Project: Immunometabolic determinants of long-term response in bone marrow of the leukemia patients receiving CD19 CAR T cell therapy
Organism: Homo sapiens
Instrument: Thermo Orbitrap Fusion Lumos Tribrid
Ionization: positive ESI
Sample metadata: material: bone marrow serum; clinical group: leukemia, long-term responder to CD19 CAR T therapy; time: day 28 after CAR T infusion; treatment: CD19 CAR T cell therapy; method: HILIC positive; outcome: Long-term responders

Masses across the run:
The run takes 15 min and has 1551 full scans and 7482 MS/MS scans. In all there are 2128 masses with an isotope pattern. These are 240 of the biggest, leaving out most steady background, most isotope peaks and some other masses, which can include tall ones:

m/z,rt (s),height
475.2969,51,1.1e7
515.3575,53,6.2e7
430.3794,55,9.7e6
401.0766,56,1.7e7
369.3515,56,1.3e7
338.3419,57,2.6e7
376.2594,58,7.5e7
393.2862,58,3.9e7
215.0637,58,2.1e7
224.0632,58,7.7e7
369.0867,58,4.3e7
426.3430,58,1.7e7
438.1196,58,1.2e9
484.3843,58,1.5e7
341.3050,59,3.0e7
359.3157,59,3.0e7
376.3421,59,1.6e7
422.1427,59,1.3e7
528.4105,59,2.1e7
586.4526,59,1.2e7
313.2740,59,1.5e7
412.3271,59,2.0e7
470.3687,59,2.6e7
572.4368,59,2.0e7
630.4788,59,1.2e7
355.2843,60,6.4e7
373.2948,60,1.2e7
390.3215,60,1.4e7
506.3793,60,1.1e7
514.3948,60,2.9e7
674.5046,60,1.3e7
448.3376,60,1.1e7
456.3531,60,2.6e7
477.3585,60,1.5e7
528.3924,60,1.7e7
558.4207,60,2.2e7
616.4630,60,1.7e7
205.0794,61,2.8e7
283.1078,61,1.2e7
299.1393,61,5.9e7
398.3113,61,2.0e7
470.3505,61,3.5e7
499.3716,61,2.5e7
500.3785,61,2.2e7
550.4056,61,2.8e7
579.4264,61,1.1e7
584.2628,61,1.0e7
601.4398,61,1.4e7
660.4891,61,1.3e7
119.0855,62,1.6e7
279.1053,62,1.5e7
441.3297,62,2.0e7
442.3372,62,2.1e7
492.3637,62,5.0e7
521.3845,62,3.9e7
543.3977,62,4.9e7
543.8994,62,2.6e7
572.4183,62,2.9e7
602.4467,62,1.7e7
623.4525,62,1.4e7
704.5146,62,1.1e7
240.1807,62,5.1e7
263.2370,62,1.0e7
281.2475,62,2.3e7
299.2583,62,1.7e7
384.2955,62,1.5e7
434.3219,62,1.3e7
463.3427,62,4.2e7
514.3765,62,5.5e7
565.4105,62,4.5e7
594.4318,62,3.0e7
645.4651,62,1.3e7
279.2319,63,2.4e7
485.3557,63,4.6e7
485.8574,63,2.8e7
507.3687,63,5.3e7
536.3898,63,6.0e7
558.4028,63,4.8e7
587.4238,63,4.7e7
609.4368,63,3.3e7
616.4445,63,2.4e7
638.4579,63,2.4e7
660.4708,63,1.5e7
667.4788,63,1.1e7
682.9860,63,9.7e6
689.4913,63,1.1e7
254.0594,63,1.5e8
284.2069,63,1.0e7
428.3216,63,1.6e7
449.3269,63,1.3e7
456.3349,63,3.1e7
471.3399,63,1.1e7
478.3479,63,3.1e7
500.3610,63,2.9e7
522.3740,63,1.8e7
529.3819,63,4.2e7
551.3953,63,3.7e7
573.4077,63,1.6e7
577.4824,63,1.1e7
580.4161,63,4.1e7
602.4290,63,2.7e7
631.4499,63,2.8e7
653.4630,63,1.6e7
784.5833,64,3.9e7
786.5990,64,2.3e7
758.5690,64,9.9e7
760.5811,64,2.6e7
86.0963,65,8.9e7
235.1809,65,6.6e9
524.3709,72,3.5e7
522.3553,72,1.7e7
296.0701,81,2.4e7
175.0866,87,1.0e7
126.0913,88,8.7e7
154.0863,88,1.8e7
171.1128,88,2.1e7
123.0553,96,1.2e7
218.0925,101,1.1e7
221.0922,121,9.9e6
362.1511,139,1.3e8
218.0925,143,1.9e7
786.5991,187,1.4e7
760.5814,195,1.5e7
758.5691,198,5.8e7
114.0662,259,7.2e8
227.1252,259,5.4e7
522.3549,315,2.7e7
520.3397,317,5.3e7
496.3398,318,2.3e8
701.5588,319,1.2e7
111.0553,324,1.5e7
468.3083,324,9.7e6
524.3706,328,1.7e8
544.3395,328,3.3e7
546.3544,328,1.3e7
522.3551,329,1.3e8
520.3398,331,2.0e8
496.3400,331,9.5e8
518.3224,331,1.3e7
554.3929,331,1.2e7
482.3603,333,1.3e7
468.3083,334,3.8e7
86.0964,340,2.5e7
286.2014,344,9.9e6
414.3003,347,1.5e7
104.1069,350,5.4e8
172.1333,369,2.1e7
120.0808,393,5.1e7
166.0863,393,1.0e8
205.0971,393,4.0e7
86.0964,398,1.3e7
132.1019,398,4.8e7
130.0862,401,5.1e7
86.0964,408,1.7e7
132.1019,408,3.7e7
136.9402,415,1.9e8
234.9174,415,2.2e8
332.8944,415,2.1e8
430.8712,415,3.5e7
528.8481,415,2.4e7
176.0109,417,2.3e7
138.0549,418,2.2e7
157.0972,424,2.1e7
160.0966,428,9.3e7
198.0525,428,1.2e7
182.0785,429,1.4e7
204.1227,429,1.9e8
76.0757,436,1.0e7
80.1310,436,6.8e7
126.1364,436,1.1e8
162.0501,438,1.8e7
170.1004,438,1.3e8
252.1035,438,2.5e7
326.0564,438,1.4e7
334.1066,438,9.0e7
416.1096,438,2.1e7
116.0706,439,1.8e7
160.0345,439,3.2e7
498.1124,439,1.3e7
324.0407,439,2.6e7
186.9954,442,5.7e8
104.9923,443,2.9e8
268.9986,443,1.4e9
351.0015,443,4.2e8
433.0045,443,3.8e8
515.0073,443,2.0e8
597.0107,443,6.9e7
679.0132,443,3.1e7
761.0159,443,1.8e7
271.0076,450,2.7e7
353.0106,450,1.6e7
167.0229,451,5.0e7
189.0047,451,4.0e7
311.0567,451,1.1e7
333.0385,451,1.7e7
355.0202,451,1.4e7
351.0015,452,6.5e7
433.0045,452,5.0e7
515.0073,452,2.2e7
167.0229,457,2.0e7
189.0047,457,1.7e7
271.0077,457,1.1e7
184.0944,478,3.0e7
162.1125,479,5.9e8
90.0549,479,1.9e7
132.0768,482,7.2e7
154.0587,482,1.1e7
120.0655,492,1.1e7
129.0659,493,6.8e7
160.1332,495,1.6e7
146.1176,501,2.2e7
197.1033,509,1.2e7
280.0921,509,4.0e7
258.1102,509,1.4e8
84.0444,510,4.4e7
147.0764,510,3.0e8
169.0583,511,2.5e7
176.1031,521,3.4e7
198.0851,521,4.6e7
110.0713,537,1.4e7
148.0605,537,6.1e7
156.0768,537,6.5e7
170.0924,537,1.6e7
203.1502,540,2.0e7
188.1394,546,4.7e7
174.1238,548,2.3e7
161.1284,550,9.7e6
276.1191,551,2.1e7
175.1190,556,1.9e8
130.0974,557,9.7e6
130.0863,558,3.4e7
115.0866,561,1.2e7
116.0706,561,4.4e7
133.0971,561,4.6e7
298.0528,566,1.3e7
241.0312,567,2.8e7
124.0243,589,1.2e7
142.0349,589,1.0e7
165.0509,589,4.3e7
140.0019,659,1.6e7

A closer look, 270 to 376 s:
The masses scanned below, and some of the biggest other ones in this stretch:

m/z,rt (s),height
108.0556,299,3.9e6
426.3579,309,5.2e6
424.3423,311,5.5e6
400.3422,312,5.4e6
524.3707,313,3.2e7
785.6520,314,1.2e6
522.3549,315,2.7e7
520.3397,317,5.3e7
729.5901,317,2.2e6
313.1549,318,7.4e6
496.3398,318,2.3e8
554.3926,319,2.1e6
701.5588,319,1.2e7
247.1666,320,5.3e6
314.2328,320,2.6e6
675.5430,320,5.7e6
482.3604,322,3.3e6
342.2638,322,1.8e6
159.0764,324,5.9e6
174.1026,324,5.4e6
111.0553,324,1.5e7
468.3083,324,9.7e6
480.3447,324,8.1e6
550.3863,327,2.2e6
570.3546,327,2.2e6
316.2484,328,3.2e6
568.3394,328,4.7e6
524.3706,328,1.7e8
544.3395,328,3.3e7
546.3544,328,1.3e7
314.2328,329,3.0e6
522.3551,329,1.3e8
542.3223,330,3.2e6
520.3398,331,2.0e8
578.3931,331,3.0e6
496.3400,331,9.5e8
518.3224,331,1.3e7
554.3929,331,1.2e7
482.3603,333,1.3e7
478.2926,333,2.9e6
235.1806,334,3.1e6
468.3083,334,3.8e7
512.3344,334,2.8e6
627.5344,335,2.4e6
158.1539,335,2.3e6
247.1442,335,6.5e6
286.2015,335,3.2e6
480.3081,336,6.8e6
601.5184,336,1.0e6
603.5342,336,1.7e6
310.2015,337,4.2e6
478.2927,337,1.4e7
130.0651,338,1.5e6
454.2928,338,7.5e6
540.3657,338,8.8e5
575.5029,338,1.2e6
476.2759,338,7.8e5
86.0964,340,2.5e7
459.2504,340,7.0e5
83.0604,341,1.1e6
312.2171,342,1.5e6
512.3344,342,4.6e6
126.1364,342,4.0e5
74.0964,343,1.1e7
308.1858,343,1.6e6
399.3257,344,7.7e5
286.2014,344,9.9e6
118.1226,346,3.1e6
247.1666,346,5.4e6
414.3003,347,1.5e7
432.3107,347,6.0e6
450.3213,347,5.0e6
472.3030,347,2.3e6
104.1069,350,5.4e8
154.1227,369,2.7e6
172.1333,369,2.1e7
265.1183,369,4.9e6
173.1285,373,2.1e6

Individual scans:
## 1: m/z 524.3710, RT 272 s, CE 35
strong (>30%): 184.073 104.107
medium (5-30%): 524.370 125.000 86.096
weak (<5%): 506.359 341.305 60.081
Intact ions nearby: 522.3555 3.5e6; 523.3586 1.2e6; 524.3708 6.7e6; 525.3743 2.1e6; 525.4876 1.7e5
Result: [M+H]+ of LPC 18:0, C26H54NO7P (rule-based lipid annotation).
Assigned peaks: 86.096 C5H12N+; 104.107 C5H14NO+; 125.000 C2H6O4P+; 184.073 C5H15NO4P+; 524.370 C26H55NO7P+ (precursor)

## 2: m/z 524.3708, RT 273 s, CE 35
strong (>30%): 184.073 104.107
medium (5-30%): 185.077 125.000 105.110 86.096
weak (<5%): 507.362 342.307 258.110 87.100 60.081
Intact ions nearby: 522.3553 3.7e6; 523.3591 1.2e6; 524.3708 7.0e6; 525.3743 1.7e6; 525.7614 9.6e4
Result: [M+H]+ of LPC 18:0, C26H54NO7P (rule-based lipid annotation).
Assigned peaks: 60.081 C3H10N+; 86.096 C5H12N+; 104.107 C5H14NO+; 125.000 C2H6O4P+; 184.073 C5H15NO4P+

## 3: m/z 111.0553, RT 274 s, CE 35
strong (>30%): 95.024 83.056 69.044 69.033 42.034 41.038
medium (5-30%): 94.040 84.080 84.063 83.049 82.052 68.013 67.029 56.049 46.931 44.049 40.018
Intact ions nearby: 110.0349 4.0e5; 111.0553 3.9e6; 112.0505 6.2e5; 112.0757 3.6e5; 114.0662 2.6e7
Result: The ion is C5H7N2O+. Confidence 0.99.
Assigned peaks: 40.018 C2H2N+ (loss of C3H5NO); 41.038 C3H5+ (loss of C2H2N2O); 42.034 C2H4N+ (loss of C3H3NO); 44.049 C2H6N+ (loss of C3HNO); 56.049 C3H6N+ (loss of C2HNO); 67.029 C3H3N2+ (loss of C2H4O); 68.013 C3H2NO+ (loss of C2H5N); 69.033 C4H5O+ (loss of CH2N2); 69.044 C3H5N2+ (loss of C2H2O); 95.024 C4H3N2O+ (loss of CH4)

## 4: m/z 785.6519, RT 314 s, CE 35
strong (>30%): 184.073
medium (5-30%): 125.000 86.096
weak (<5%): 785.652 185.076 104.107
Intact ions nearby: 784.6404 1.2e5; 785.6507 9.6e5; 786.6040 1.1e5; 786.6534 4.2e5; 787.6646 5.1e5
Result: [M+H]+ of SM 40:2;O2, C45H89N2O6P (rule-based lipid annotation).
Assigned peaks: 86.096 C5H12N+; 125.000 C2H6O4P+; 184.073 C5H15NO4P+; 785.652 C45H90N2O6P+ (precursor)

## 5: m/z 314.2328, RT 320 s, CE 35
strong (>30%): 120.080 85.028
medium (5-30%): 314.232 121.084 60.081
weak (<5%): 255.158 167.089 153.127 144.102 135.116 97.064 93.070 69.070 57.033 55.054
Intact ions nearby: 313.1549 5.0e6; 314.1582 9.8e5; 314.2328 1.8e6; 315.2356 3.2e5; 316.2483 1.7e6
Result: The ion is C17H32NO4+. Confidence 0.99. Class: Fatty Acyls.
Assigned peaks: 60.081 C3H10N+; 85.028 C4H5O2+; 120.080 C8H10N+; 314.232 C17H32NO4+ (precursor)

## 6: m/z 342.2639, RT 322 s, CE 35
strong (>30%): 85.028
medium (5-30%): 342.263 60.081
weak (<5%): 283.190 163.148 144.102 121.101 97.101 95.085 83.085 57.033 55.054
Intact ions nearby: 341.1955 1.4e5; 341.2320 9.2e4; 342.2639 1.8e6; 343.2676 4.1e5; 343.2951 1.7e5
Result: The ion is C19H36NO4+. Confidence 1.00. Class: Fatty Acyls.
Assigned peaks: 60.081 C3H10N+; 85.028 C4H5O2+; 144.102 C7H14NO2+; 342.263 C19H36NO4+ (precursor)

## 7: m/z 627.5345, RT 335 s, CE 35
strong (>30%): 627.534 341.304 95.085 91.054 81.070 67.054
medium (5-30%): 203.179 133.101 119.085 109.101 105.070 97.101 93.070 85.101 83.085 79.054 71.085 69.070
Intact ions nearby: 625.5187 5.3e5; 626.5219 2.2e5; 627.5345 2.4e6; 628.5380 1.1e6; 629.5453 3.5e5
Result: The ion is C41H71O4+. Confidence 0.96.
Assigned peaks: 67.054 C5H7+; 69.070 C5H9+; 71.085 C5H11+; 79.054 C6H7+; 81.070 C6H9+; 83.085 C6H11+; 85.101 C6H13+; 91.054 C7H7+; 93.070 C7H9+; 95.085 C7H11+; 97.101 C7H13+; 105.070 C8H9+; 109.101 C8H13+; 119.085 C9H11+; 133.101 C10H13+; 203.179 C15H23+; 341.304 C21H41O3+; 627.534 C41H71O4+ (precursor)

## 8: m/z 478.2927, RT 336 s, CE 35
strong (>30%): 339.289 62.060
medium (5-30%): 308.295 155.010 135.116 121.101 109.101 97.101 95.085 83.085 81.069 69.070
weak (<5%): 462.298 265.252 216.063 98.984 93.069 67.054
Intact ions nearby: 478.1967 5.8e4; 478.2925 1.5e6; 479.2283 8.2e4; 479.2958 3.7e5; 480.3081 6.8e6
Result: Tentative composition C23H45NO7P+. Confidence 0.68.
Assigned peaks: 62.060 C2H8NO+; 67.054 C5H7+; 69.070 C5H9+; 81.069 C6H9+; 83.085 C6H11+; 95.085 C7H11+; 97.101 C7H13+; 98.984 H4O4P+; 109.101 C8H13+; 121.101 C9H13+; 135.116 C10H15+; 155.010 C3H8O5P+; 216.063 C5H15NO6P+; 265.252 C18H33O+; 308.295 C20H38NO+; 339.289 C21H39O3+

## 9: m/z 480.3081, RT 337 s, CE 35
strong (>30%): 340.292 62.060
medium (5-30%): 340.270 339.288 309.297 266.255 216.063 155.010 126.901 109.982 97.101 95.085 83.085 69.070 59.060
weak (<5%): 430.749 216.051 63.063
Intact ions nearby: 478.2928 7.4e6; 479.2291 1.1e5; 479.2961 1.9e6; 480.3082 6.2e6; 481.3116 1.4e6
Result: The ion is C23H47NO7P+. This scan alone may not settle the call.

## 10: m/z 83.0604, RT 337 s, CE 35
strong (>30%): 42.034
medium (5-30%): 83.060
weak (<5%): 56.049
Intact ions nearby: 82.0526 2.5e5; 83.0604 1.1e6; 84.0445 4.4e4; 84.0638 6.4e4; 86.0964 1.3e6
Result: The ion is C4H7N2+. Confidence 0.99.
Assigned peaks: 42.034 C2H4N+ (loss of C2H3N); 83.060 C4H7N2+ (precursor)

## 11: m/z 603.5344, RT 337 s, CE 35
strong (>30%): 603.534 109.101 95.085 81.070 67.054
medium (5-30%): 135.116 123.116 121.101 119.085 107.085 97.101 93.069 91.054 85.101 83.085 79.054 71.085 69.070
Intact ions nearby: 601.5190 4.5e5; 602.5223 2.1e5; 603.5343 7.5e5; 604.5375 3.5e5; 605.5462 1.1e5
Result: Ion C39H71O4+, likely [M+H-H2O]+ of C39H72O5; structure open. Confidence 0.78.
Assigned peaks: 67.054 C5H7+; 69.070 C5H9+; 71.085 C5H11+; 79.054 C6H7+; 81.070 C6H9+; 83.085 C6H11+; 85.101 C6H13+; 91.054 C7H7+; 93.069 C7H9+; 95.085 C7H11+; 97.101 C7H13+; 107.085 C8H11+; 109.101 C8H13+; 119.085 C9H11+; 121.101 C9H13+; 123.116 C9H15+; 135.116 C10H15+; 603.534 C39H71O4+ (precursor)

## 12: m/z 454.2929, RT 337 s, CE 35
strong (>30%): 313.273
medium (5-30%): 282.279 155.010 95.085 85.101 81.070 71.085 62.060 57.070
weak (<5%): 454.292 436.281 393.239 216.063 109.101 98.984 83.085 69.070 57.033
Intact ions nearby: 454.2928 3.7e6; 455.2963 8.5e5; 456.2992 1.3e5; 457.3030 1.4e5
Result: Level 3: LPE 16:0 | C21H44NO7P | [M+H]+. The spectrum gives chain length, not branching or attachment site.
Assigned peaks: 57.070 C4H9+; 62.060 C2H8NO+; 71.085 C5H11+; 81.070 C6H9+; 83.085 C6H11+; 85.101 C6H13+; 95.085 C7H11+; 109.101 C8H13+; 155.010 C3H8O5P+; 282.279 C18H36NO+; 313.273 C19H37O3+; 454.292 C21H45NO7P+ (precursor)

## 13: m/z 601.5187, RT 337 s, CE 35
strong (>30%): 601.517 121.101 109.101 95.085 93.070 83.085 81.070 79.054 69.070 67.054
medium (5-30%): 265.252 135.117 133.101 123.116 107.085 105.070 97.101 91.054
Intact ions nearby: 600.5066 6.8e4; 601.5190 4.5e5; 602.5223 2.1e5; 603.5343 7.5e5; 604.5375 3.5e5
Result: The ion is C39H69O4+. Confidence 0.99.
Assigned peaks: 67.054 C5H7+; 69.070 C5H9+; 79.054 C6H7+; 81.070 C6H9+; 83.085 C6H11+; 91.054 C7H7+; 93.070 C7H9+; 95.085 C7H11+; 97.101 C7H13+; 105.070 C8H9+; 107.085 C8H11+; 109.101 C8H13+; 121.101 C9H13+; 123.116 C9H15+; 133.101 C10H13+; 135.117 C10H15+; 265.252 C18H33O+; 601.517 C39H69O4+ (precursor)

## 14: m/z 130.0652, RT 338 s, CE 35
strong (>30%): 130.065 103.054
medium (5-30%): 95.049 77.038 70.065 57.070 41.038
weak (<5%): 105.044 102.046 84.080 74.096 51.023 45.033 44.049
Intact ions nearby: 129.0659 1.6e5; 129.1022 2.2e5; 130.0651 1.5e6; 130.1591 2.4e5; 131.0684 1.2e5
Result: The ion is C9H8N+. May be an in-source fragment.

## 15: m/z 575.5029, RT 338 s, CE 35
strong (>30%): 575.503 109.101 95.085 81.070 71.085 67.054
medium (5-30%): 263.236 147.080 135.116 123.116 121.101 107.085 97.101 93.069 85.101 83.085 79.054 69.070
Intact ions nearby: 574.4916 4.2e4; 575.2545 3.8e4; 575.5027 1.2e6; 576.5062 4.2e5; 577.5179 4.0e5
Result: Ion C37H67O4+, likely [M+H-H2O]+ of C37H68O5; structure open. Confidence 0.93.
Assigned peaks: 67.054 C5H7+; 69.070 C5H9+; 71.085 C5H11+; 79.054 C6H7+; 81.070 C6H9+; 83.085 C6H11+; 85.101 C6H13+; 93.069 C7H9+; 95.085 C7H11+; 97.101 C7H13+; 107.085 C8H11+; 109.101 C8H13+; 121.101 C9H13+; 123.116 C9H15+; 135.116 C10H15+; 147.080 C10H11O+; 263.236 C18H31O+; 575.503 C37H67O4+ (precursor)

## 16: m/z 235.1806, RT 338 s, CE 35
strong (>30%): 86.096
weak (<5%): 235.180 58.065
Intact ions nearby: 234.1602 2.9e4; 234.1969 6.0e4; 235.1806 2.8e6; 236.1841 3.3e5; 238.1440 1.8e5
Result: Ion C14H23N2O+, likely [M+H]+ of C14H22N2O; structure open. Confidence 0.99.
Assigned peaks: 58.065 C3H8N+; 86.096 C5H12N+; 235.180 C14H23N2O+ (precursor)

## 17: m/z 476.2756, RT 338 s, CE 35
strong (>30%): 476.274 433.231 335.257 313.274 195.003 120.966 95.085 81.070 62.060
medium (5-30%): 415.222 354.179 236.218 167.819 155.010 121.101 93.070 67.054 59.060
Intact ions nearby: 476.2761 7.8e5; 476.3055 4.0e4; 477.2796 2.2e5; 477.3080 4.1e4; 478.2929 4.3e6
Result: Comes out with scan 12, and the two masses fit one molecule, C21H44NO7P, as [M+H]+ there and [M+Na]+ here. A weak lead: LPE 16:0, C21H44NO7P, [M+Na]+. Confidence 0.63.
Assigned peaks: 62.060 C2H8NO+; 67.054 C5H7+; 81.070 C6H9+; 93.070 C7H9+; 95.085 C7H11+; 121.101 C9H13+; 195.003 C3H9NaO6P+; 433.231 C19H39NaO7P+ (loss of C2H5N); 476.274 C21H44NNaO7P+ (precursor)

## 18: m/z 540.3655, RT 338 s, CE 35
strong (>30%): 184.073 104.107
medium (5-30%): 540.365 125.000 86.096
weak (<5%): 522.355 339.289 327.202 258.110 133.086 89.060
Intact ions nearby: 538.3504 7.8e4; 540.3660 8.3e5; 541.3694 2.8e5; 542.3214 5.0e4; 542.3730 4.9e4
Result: Ion C26H55NO8P+, likely [M+H]+ of C26H54NO8P; structure open. Confidence 0.94. Class: Glycerophospholipids.
Assigned peaks: 86.096 C5H12N+; 104.107 C5H14NO+; 125.000 C2H6O4P+; 184.073 C5H15NO4P+; 540.365 C26H55NO8P+ (precursor)

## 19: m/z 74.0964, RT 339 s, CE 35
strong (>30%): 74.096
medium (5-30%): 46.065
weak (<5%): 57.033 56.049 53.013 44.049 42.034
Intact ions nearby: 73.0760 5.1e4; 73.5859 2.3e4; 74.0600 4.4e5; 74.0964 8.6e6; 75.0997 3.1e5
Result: The ion is C4H12N+. Confidence 1.00. Class: Organonitrogen compounds.
Assigned peaks: 44.049 C2H6N+ (loss of C2H6); 46.065 C2H8N+ (loss of C2H4); 74.096 C4H12N+ (precursor)

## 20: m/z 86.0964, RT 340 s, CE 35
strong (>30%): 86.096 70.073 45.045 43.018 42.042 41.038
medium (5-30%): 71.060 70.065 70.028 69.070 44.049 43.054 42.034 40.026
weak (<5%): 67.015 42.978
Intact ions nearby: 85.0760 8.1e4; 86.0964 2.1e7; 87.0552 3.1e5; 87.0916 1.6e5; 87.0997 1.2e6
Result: The ion is C5H12N+. May be an in-source fragment.

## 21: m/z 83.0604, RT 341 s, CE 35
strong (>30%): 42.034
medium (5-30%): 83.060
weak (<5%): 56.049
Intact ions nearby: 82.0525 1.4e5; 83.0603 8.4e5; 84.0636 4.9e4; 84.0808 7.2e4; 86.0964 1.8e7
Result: The ion is C4H7N2+. Confidence 0.99.
Assigned peaks: 42.034 C2H4N+ (loss of C2H3N); 83.060 C4H7N2+ (precursor)

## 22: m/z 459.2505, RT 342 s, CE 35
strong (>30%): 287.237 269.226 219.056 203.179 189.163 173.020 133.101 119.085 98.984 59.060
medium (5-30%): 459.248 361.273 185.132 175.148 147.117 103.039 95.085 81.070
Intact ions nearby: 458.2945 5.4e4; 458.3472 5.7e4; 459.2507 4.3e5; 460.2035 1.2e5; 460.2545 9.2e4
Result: A weak lead: LPA 20:4, C23H39O7P, [M+H]+. Confidence 0.63.
Assigned peaks: 81.070 C6H9+; 95.085 C7H11+; 98.984 H4O4P+; 103.039 C4H7O3+; 119.085 C9H11+; 133.101 C10H13+; 147.117 C11H15+; 173.020 C3H10O6P+; 175.148 C13H19+; 185.132 C14H17+; 189.163 C14H21+; 203.179 C15H23+; 269.226 C20H29+; 287.237 C20H31O+; 361.273 C23H37O3+ (loss of H3PO4); 459.248 C23H40O7P+ (precursor)

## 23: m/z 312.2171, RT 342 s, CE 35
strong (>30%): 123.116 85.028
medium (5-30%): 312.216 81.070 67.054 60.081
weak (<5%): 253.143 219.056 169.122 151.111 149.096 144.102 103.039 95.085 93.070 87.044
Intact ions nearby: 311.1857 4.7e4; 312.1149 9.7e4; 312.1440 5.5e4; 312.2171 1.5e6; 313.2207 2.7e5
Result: [M+H]+ of CAR 10:2, C17H29NO4 (rule-based lipid annotation).
Assigned peaks: 60.081 C3H10N+; 67.054 C5H7+; 81.070 C6H9+; 85.028 C4H5O2+; 93.070 C7H9+; 123.116 C9H15+; 312.216 C17H30NO4+ (precursor)

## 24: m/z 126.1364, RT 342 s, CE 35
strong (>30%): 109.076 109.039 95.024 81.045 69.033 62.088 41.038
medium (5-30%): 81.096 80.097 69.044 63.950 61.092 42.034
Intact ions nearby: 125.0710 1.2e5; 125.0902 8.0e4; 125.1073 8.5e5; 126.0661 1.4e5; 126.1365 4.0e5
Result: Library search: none. No confident formula.

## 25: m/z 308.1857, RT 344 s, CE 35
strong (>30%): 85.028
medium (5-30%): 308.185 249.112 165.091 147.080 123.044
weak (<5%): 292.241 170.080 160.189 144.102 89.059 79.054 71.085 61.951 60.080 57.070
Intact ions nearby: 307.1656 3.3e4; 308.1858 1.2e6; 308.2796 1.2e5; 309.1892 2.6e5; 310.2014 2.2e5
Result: The ion is C17H26NO4+. Confidence 1.00.
Assigned peaks: 85.028 C4H5O2+; 123.044 C7H7O2+; 147.080 C10H11O+; 165.091 C10H13O2+; 249.112 C14H17O4+ (loss of C3H9N); 308.185 C17H26NO4+ (precursor)

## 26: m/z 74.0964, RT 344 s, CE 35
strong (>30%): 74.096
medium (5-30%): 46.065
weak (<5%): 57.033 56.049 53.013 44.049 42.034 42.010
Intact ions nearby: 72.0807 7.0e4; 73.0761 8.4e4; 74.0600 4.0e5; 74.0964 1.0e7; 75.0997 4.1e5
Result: The ion is C4H12N+. Confidence 1.00. Class: Organonitrogen compounds.
Assigned peaks: 44.049 C2H6N+ (loss of C2H6); 46.065 C2H8N+ (loss of C2H4); 74.096 C4H12N+ (precursor)

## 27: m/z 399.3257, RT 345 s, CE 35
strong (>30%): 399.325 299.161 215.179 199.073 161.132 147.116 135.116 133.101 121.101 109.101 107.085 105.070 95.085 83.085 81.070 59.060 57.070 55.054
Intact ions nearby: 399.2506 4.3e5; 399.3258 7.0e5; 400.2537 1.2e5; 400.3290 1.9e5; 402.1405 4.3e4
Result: Ion C27H43O2+, likely [M+H-2H2O]+ of C27H46O4; structure open. Confidence 0.70. Class: Steroids and steroid derivatives.
Possible structures (probability): 3beta,7beta-Dihydroxy-5beta-cholestan-26-oic acid, CC(CCCC(C)C1CCC2C3C(O)CC4CC(O)CCC4(C)C3CCC12C)C(=O)O as [M+H-2H2O]+, p=0.10; 3-hydroxy-5-cholestenoic acid, CC(CCCC(C)C1CCC2C3CC=C4CC(O)CCC4(C)C3CCC12C)C(=O)O as [M+H-H2O]+, p=0.10; not listed, p=0.80
Assigned peaks: 55.054 C4H7+; 57.070 C4H9+; 81.070 C6H9+; 83.085 C6H11+; 95.085 C7H11+; 105.070 C8H9+; 107.085 C8H11+; 109.101 C8H13+; 121.101 C9H13+; 133.101 C10H13+; 135.116 C10H15+; 147.116 C11H15+; 161.132 C12H17+; 215.179 C16H23+; 399.325 C27H43O2+ (precursor)

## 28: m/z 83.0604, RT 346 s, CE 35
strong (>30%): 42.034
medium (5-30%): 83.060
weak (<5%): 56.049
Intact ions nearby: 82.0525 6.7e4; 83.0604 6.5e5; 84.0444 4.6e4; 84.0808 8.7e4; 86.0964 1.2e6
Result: The ion is C4H7N2+. Confidence 0.99.
Assigned peaks: 42.034 C2H4N+ (loss of C2H3N); 83.060 C4H7N2+ (precursor)

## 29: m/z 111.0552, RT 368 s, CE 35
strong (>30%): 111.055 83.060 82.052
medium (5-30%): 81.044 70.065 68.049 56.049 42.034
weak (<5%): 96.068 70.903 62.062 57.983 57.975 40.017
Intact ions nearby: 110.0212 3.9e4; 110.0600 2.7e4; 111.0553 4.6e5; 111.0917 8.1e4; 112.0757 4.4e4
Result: [M+H]+ of C5H6N2O; best candidate, uncertain: Imidazole-4-acetaldehyde, O=CCc1c[nH]cn1. Confidence 0.59. Class: Azoles.
Possible structures for C5H6N2O [M+H]+ (probability): Imidazole-4-acetaldehyde, O=CCc1c[nH]cn1, p=0.59; not listed, p=0.41
Assigned peaks: 42.034 C2H4N+ (loss of C3H3NO); 56.049 C3H6N+ (loss of C2HNO); 68.049 C4H6N+ (loss of HNCO); 81.044 C4H5N2+ (loss of CH2O); 83.060 C4H7N2+ (loss of CO); 111.055 C5H7N2O+ (precursor)

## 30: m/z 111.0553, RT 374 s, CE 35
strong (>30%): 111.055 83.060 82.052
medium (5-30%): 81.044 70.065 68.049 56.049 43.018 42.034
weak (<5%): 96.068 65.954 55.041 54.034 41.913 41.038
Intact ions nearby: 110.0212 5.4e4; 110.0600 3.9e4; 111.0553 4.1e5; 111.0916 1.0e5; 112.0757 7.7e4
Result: [M+H]+ of C5H6N2O; best candidate, uncertain: Imidazole-4-acetaldehyde, O=CCc1c[nH]cn1. Confidence 0.60.
Possible structures for C5H6N2O [M+H]+ (probability): Imidazole-4-acetaldehyde, O=CCc1c[nH]cn1, p=0.60; not listed, p=0.40
Assigned peaks: 42.034 C2H4N+ (loss of C3H3NO); 43.018 C2H3O+ (loss of C3H4N2); 56.049 C3H6N+ (loss of C2HNO); 68.049 C4H6N+ (loss of HNCO); 81.044 C4H5N2+ (loss of CH2O); 83.060 C4H7N2+ (loss of CO); 111.055 C5H7N2O+ (precursor)

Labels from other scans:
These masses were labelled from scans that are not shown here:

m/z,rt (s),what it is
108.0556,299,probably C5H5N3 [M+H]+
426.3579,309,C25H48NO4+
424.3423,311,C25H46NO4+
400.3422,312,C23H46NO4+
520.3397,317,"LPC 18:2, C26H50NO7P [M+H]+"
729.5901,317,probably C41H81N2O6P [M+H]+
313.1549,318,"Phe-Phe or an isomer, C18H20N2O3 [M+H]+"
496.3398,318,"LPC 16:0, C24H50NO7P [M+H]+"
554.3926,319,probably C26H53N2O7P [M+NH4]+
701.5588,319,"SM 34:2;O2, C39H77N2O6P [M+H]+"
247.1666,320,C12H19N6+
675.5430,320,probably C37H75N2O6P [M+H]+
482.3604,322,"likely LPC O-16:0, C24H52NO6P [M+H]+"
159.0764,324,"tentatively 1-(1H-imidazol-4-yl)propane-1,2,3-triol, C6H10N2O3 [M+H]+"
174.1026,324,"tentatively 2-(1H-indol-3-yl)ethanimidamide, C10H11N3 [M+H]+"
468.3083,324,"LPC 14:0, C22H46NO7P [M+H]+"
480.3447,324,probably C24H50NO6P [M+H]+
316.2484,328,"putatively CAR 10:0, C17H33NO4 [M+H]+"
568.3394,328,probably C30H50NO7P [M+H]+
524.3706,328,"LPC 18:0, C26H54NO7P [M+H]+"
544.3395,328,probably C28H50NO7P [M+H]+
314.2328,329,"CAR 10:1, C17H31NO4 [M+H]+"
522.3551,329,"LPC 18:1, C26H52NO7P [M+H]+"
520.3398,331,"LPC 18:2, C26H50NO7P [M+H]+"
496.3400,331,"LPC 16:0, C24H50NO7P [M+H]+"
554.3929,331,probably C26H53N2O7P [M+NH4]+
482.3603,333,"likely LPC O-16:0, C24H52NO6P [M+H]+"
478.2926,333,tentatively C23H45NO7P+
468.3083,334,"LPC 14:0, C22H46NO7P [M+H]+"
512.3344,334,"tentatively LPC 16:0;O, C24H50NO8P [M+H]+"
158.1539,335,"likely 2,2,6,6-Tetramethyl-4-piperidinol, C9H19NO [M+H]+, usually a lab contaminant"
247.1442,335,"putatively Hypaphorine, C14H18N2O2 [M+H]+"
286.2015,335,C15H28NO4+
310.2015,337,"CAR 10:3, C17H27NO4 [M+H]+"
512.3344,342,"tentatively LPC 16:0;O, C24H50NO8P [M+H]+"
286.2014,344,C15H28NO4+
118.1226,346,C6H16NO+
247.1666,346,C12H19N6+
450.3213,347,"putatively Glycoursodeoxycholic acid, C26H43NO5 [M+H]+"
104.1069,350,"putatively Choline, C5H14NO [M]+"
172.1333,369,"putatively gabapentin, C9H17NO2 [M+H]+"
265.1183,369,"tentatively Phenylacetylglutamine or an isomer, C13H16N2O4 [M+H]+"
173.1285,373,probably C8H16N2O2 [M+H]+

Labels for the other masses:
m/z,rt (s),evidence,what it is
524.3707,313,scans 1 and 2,"LPC 18:0, C26H54NO7P [M+H]+"
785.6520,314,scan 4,"SM 40:2;O2, C45H89N2O6P [M+H]+"
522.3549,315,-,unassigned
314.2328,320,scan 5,C17H32NO4+
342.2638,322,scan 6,C19H36NO4+
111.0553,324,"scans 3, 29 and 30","tentatively Imidazole-4-acetaldehyde, C5H6N2O [M+H]+"
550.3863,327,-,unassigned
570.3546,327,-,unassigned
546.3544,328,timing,probably [M+Na]+ of the molecule that gives 524.3706 (LPC 18:0)
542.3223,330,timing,probably [M+Na]+ of the molecule that gives 520.3398 (LPC 18:2)
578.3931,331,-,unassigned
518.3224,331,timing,probably [M+Na]+ of the molecule that gives 496.3400 (LPC 16:0)
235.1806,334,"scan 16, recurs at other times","probably C14H22N2O [M+H]+ (perhaps background, or a peak's tail)"
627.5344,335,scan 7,C41H71O4+
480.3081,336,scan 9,probably C23H47NO7P+
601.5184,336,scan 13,C39H69O4+
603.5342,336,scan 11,probably C39H72O5 [M+H-H2O]+
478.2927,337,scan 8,tentatively C23H45NO7P+
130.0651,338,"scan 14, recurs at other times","probably C9H8N+ (perhaps background, or a peak's tail)"
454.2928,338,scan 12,"LPE 16:0, C21H44NO7P [M+H]+"
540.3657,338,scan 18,probably C26H54NO8P [M+H]+
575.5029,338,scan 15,probably C37H68O5 [M+H-H2O]+
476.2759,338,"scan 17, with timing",probably [M+Na]+ of the molecule that gives 454.2928 (LPE 16:0)
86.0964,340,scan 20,probably C5H12N+
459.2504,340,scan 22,"tentatively LPA 20:4, C23H39O7P [M+H]+"
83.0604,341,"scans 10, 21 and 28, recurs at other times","C4H7N2+ (perhaps background, or a peak's tail)"
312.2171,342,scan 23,"CAR 10:2, C17H29NO4 [M+H]+"
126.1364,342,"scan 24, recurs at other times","unassigned (perhaps background, or a peak's tail)"
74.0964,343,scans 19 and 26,C4H12N+
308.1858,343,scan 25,C17H26NO4+
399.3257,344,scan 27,probably C27H46O4 [M+H-2H2O]+
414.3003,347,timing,probably [M+H-2H2O]+ of the molecule that gives 450.3213 (putatively Glycoursodeoxycholic acid)
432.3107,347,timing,probably [M+H-H2O]+ of the molecule that gives 450.3213 (putatively Glycoursodeoxycholic acid)
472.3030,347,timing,probably [M+Na]+ of the molecule that gives 450.3213 (putatively Glycoursodeoxycholic acid)
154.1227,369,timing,probably [M+H-H2O]+ of the molecule that gives 172.1333 (putatively gabapentin)

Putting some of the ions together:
- At 328 s, 2 masses probably come from one molecule, LPC 18:0 (C26H54NO7P): 524.3706 [M+H]+ and 546.3544 [M+Na]+.
- At 331 s, 2 masses probably come from one molecule, LPC 18:2 (C26H50NO7P): 520.3398 [M+H]+ and 542.3223 [M+Na]+.
- At 331 s, 2 masses probably come from one molecule, LPC 16:0 (C24H50NO7P): 496.3400 [M+H]+ and 518.3224 [M+Na]+.
- At 338 s, 2 masses probably come from one molecule, LPE 16:0 (C21H44NO7P): 454.2928 [M+H]+ and 476.2759 [M+Na]+.
- At 347 s, 4 masses probably come from one molecule, putatively Glycoursodeoxycholic acid (C26H43NO5): 450.3213 [M+H]+, 472.3030 [M+Na]+, 432.3107 [M+H-H2O]+ and 414.3003 [M+H-2H2O]+.
- At 369 s, 2 masses probably come from one molecule, putatively gabapentin (C9H17NO2): 172.1333 [M+H]+ and 154.1227 [M+H-H2O]+.